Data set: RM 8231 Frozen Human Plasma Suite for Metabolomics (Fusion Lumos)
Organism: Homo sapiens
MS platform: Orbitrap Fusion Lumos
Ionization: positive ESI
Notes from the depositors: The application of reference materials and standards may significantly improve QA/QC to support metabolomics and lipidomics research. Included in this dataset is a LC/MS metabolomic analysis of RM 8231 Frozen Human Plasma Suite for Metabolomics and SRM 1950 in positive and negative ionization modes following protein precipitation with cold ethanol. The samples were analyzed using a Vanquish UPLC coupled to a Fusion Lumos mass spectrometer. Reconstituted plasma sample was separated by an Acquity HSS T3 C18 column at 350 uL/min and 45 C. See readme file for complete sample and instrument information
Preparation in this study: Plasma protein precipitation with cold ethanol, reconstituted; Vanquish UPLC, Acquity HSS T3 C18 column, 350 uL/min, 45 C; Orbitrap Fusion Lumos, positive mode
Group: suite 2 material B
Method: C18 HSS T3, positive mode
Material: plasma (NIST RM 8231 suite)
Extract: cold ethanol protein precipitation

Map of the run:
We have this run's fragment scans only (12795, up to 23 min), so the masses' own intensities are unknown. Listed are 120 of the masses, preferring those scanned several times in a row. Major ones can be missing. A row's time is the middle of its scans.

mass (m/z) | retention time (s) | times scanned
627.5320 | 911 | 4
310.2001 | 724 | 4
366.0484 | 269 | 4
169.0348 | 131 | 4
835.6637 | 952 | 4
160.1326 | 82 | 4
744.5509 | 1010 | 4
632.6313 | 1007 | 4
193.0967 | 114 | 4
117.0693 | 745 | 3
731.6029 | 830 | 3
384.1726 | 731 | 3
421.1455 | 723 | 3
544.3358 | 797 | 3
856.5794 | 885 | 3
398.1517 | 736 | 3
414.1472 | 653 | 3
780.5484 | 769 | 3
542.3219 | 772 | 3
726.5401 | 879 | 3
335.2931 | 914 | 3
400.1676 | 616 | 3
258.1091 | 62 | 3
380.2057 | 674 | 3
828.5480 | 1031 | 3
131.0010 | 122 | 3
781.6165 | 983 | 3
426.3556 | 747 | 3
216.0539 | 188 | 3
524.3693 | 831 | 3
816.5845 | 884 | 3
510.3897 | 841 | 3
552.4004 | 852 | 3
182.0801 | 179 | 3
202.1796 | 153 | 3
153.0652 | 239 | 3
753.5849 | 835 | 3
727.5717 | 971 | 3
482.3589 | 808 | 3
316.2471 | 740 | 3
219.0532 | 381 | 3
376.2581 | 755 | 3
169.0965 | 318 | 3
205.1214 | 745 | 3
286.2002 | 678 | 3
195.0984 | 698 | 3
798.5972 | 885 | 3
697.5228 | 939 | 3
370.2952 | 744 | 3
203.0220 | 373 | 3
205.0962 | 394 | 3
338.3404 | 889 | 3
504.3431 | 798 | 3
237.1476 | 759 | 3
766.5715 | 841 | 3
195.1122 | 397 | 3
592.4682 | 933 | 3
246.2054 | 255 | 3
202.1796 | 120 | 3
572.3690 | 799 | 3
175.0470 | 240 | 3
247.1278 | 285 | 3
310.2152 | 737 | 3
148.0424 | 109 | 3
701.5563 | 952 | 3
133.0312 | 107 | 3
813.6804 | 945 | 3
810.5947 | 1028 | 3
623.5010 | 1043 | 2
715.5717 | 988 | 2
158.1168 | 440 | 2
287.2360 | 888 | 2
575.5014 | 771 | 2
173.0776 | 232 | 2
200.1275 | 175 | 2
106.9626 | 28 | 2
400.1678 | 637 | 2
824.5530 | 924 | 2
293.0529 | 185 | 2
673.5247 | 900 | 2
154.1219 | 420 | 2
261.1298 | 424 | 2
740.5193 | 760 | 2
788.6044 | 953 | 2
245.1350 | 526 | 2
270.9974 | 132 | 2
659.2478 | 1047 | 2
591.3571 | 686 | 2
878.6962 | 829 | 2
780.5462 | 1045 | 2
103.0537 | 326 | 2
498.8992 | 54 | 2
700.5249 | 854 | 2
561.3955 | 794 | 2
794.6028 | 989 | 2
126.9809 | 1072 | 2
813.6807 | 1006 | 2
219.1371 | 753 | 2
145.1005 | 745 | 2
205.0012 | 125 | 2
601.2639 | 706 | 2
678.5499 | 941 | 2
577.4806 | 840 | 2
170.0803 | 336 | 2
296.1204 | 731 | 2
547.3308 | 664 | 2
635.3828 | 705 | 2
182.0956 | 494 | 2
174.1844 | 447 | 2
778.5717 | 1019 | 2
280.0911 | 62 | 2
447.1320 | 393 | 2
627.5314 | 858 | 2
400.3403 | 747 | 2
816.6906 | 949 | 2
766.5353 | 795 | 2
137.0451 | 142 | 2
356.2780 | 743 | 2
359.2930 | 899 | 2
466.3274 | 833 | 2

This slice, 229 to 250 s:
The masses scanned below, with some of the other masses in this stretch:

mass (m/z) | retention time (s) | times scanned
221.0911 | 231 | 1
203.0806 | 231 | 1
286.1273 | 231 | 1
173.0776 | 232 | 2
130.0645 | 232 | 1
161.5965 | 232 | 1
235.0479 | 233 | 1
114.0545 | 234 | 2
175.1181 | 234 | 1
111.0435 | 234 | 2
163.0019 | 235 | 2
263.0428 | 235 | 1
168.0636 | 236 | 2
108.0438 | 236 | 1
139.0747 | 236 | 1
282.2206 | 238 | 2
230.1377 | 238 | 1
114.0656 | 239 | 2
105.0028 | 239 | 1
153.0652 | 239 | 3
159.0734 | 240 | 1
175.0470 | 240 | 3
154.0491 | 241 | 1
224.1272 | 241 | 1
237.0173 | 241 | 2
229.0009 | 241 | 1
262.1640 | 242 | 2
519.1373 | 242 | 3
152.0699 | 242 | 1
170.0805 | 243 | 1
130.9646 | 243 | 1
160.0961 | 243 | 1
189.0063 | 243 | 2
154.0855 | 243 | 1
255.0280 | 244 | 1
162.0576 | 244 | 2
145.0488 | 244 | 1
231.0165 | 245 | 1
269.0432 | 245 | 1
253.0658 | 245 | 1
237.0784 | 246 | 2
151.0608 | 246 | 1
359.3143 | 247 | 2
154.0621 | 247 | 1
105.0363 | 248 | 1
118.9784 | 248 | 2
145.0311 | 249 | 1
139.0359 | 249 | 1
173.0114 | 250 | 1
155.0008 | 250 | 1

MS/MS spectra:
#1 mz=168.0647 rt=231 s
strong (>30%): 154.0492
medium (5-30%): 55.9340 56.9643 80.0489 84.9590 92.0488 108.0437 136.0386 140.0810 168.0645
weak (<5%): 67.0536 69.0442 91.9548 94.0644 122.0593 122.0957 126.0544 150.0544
Ion C8H10NO3+, likely [M+H]+ of C8H9NO3; structure open. Class: Pyridines and derivatives.
Fragment ions:
80.0489: C5H6N+ (loss of C3H4O3)
92.0488: C6H6N+ (loss of C2H4O3)
94.0644: C6H8N+ (loss of C2H2O3)
108.0437: C6H6NO+ (loss of C2H4O2)
122.0593: C7H8NO+ (loss of CH2O2)
126.0544: C6H8NO2+ (loss of C2H2O)
136.0386: C7H6NO2+ (loss of CH4O)
150.0544: C8H8NO2+ (loss of H2O)
154.0492: C7H8NO3+ (loss of CH2)
168.0645: C8H10NO3+ (precursor)

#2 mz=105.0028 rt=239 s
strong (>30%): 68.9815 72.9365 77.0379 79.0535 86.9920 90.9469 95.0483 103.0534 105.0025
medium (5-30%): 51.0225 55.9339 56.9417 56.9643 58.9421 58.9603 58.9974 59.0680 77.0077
Precursor loses H2O to 86.9920, 2 H2O to 68.9815, C2H6O to 58.9603.

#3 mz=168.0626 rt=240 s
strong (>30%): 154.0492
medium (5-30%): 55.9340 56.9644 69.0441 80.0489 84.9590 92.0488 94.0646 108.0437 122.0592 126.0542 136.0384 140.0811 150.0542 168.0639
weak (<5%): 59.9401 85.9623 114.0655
Ion C8H10NO3+, likely [M+H]+ of C8H9NO3; structure open.
Fragment ions:
80.0489: C5H6N+ (loss of C3H4O3)
92.0488: C6H6N+ (loss of C2H4O3)
94.0646: C6H8N+ (loss of C2H2O3)
108.0437: C6H6NO+ (loss of C2H4O2)
122.0592: C7H8NO+ (loss of CH2O2)
126.0542: C6H8NO2+ (loss of C2H2O)
136.0384: C7H6NO2+ (loss of CH4O)
150.0542: C8H8NO2+ (loss of H2O)
154.0492: C7H8NO3+ (loss of CH2)
168.0639: C8H10NO3+ (precursor)

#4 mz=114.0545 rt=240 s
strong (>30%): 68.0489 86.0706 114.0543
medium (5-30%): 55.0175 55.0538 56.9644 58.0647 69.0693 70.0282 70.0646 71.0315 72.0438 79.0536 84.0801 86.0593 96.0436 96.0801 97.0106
Ion C5H8NO2+, likely [M+H]+ of C5H7NO2; structure open.
Fragment ions:
55.0175: C3H3O+ (loss of C2H5NO)
55.0538: C4H7+ (loss of CHNO2)
58.0647: C3H8N+ (loss of C2O2)
68.0489: C4H6N+ (loss of CH2O2)
70.0282: C3H4NO+ (loss of C2H4O)
70.0646: C4H8N+ (loss of CO2)
72.0438: C3H6NO+ (loss of C2H2O)
86.0593: C4H8NO+ (loss of CO)
96.0436: C5H6NO+ (loss of H2O)
114.0543: C5H8NO2+ (precursor)

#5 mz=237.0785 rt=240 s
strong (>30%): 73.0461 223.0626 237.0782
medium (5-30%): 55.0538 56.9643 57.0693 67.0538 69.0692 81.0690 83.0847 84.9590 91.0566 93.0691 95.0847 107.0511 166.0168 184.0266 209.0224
Likely siloxane background ion.

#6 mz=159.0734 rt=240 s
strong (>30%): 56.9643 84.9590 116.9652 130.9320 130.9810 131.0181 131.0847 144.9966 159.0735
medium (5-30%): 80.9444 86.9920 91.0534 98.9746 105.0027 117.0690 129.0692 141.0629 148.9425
Precursor loses H2O to 141.0629.

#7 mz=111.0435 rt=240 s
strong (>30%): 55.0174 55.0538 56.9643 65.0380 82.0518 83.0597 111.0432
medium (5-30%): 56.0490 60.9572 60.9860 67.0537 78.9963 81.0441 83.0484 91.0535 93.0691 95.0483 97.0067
Ion C6H7O2+, likely [M+H]+ of C6H6O2; structure open.

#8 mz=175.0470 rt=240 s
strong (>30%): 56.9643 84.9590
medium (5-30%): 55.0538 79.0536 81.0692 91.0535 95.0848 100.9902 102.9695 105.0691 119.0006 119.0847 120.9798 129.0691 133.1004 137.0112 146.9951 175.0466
Ion formula C7H8N2NaO2+; adduct and structure open. This ion alone may not settle the call. Some main peaks are unassigned, so the spectrum may be mixed.

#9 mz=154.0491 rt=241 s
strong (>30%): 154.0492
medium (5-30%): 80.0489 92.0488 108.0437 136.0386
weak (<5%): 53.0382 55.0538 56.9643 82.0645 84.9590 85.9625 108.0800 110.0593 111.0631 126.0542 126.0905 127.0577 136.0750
Ion formula C7H8NO3+; adduct and structure open. A better scan would help confirm this.
Fragment ions:
53.0382: C4H5+
55.0538: C4H7+ (loss of C3HNO3)
80.0489: C5H6N+ (loss of C2H2O3)
82.0645: C5H8N+ (loss of C2O3)
92.0488: C6H6N+ (loss of CH2O3)
108.0437: C6H6NO+ (loss of CH2O2)
110.0593: C6H8NO+ (loss of CO2)
126.0542: C6H8NO2+ (loss of CO)
136.0386: C7H6NO2+ (loss of H2O)
154.0492: C7H8NO3+ (precursor)

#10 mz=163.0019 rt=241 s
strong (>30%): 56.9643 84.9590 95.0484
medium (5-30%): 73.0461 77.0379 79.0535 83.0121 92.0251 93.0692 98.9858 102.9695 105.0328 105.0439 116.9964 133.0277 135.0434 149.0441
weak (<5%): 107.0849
Likely calcium adduct ion: CaC2H7N2O4+.

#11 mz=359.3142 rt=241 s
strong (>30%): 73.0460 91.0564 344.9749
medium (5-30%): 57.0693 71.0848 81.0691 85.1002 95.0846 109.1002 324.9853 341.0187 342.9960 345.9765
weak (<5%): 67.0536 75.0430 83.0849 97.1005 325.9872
Ion formula C21H43O4+; adduct and structure open. Some main peaks are unassigned, so the spectrum may be mixed.

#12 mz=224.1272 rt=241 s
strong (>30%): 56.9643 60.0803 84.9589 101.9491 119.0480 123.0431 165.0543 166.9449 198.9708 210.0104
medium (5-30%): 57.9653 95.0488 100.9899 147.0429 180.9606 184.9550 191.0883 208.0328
Ion formula C12H18NO3+; adduct and structure open. A better scan would help confirm this. Some main peaks are unassigned, so the spectrum may be mixed.

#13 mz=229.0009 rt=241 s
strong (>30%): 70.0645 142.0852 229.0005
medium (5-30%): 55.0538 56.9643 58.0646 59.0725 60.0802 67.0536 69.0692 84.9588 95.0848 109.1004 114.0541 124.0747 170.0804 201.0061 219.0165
Not annotated.

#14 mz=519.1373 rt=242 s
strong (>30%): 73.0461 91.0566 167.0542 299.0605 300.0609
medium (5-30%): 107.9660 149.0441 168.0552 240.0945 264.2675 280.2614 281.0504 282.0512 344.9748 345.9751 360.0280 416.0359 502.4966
Likely siloxane background ion. A better scan would help confirm this.

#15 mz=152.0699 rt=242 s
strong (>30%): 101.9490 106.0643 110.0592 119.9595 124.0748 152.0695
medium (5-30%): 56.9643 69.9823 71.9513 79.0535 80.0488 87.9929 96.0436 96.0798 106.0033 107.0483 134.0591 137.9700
Ion formula C8H10NO2+; adduct and structure open.
Fragment ions:
79.0535: C6H7+ (loss of C2H3NO2)
80.0488: C5H6N+ (loss of C3H4O2)
96.0436: C5H6NO+ (loss of C3H4O)
96.0798: C6H10N+ (loss of C2O2)
106.0643: C7H8N+ (loss of CH2O2)
107.0483: C7H7O+ (loss of CH3NO)
110.0592: C6H8NO+ (loss of C2H2O)
124.0748: C7H10NO+ (loss of CO)
134.0591: C8H8NO+ (loss of H2O)
152.0695: C8H10NO2+ (precursor)
Candidates for C8H11NO3 [M+H-H2O]+, with the chance of each:
1-(2-hydroxyethyl)-5-(hydroxymethyl)pyrrole-2-carbaldehyde, O=Cc1ccc(CO)n1CCO: 15%
none of these: 85%

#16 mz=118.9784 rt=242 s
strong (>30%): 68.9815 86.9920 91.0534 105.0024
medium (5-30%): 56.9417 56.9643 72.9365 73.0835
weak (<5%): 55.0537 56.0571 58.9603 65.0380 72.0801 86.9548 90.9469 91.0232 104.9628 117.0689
Likely iron adduct ion: FeC2H7O2+. A better scan would help confirm this.

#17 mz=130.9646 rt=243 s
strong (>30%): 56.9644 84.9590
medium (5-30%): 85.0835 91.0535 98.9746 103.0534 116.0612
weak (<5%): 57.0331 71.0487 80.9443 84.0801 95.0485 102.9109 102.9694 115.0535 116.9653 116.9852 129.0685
Likely calcium adduct ion: CaC2H3O4+.

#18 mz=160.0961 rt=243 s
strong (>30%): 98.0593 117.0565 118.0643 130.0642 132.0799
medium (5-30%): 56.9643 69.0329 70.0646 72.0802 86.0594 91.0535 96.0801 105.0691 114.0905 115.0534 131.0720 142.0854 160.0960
Ion formula C7H14NO3+; adduct and structure open. A better scan would help confirm this. Some main peaks are unassigned, so the spectrum may be mixed.

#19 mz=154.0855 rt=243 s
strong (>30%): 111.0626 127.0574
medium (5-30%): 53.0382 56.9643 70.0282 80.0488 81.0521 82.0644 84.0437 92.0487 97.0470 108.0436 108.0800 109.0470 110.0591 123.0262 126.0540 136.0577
Tentative composition C8H12NO2+.

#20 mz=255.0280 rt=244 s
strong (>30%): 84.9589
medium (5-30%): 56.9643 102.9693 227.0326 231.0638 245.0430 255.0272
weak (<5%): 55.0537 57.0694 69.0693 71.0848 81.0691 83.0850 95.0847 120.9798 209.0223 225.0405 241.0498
Likely calcium adduct ion: CaC8H11N2O5+.

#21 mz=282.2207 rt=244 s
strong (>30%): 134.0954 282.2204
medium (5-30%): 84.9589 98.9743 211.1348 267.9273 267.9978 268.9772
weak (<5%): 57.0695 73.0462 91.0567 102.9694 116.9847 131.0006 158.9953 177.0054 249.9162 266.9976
Ion formula C20H28N+; adduct and structure open.

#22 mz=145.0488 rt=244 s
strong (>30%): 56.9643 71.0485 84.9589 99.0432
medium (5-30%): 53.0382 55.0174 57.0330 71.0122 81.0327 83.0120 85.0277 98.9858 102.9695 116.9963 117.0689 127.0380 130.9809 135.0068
Ion formula C6H9O4+; adduct and structure open.
Fragment ions:
53.0382: C4H5+ (loss of C2H4O4)
55.0174: C3H3O+ (loss of C3H6O3)
57.0330: C3H5O+ (loss of C3H4O3)
71.0122: C3H3O2+ (loss of C3H6O2)
71.0485: C4H7O+ (loss of C2H2O3)
81.0327: C5H5O+ (loss of CH2O2 + H2O)
83.0120: C4H3O2+ (loss of C2H6O2)
85.0277: C4H5O2+ (loss of C2H4O2)
99.0432: C5H7O2+ (loss of CH2O2)
127.0380: C6H7O3+ (loss of H2O)

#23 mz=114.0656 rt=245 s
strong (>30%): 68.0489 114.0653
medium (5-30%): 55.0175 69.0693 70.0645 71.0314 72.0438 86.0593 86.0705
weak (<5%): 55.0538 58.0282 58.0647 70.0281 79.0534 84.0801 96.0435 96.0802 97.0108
Ion C4H8N3O+, likely [M+H]+ of C4H7N3O; structure open.

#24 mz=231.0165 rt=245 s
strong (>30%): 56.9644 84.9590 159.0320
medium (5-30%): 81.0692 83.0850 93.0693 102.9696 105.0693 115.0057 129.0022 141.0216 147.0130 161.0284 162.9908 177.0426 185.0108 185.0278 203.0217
Precursor loses CO to 203.0217, CH2O2 to 185.0108, C6H10O4 to 84.9590.

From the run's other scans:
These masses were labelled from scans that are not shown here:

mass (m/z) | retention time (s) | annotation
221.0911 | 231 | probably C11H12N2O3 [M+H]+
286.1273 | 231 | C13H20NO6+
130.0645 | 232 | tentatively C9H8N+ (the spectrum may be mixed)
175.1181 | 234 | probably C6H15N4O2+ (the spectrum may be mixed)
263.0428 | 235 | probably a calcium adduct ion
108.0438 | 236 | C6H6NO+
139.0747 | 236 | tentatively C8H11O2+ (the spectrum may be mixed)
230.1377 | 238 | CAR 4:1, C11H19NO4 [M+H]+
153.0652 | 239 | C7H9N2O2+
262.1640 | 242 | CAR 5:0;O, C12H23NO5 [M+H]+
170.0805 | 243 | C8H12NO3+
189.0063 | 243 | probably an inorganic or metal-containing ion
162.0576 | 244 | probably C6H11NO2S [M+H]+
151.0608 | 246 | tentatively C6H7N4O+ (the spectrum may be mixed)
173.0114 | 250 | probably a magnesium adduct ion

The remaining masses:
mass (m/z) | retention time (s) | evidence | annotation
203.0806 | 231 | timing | probably [M+H-H2O]+ of the molecule that gives 221.0911 (C11H12N2O3)
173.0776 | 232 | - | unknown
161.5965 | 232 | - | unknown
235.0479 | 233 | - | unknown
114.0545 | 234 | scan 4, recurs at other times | probably C5H7NO2 [M+H]+ (perhaps background, or a peak's tail)
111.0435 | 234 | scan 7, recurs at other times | probably C6H6O2 [M+H]+ (perhaps background, or a peak's tail)
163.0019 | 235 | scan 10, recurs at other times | probably a calcium adduct ion (perhaps background, or a peak's tail)
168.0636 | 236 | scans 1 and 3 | probably C8H9NO3 [M+H]+
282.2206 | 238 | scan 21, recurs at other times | probably C20H28N+ (perhaps background, or a peak's tail)
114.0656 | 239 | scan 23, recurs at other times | probably C4H7N3O [M+H]+ (perhaps background, or a peak's tail)
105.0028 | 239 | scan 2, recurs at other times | unknown (perhaps background, or a peak's tail)
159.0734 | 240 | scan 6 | unknown
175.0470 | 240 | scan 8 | probably C7H8N2NaO2+ (the spectrum may be mixed)
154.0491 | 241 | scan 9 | probably C7H8NO3+
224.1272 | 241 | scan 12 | probably C12H18NO3+ (the spectrum may be mixed)
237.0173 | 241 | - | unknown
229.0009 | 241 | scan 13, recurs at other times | unknown (perhaps background, or a peak's tail)
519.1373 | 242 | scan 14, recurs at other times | probably a siloxane background ion (perhaps background, or a peak's tail)
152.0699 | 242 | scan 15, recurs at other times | C8H10NO2+ (perhaps background, or a peak's tail)
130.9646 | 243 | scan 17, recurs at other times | probably a calcium adduct ion (perhaps background, or a peak's tail)
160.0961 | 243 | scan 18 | probably C7H14NO3+ (the spectrum may be mixed)
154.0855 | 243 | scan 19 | tentatively C8H12NO2+
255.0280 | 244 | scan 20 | probably a calcium adduct ion
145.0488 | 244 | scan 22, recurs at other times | C6H9O4+ (perhaps background, or a peak's tail)
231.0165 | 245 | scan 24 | unknown
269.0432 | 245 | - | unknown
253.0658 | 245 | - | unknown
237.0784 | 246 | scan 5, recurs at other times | probably a siloxane background ion (perhaps background, or a peak's tail)
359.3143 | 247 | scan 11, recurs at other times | probably C21H43O4+ (the spectrum may be mixed) (perhaps background, or a peak's tail)
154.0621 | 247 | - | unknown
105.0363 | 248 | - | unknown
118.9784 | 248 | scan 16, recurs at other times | probably an iron adduct ion (perhaps background, or a peak's tail)
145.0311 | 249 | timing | probably [M+H-NH3]+ of the molecule that gives 162.0576 (C6H11NO2S)
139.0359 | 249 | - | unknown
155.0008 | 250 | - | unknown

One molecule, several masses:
- At 231 s, 2 masses probably come from one molecule, C11H12N2O3: 221.0911 [M+H]+ and 203.0806 [M+H-H2O]+.
- At 244 s, 2 masses probably come from one molecule, C6H11NO2S: 162.0576 [M+H]+ and 145.0311 [M+H-NH3]+.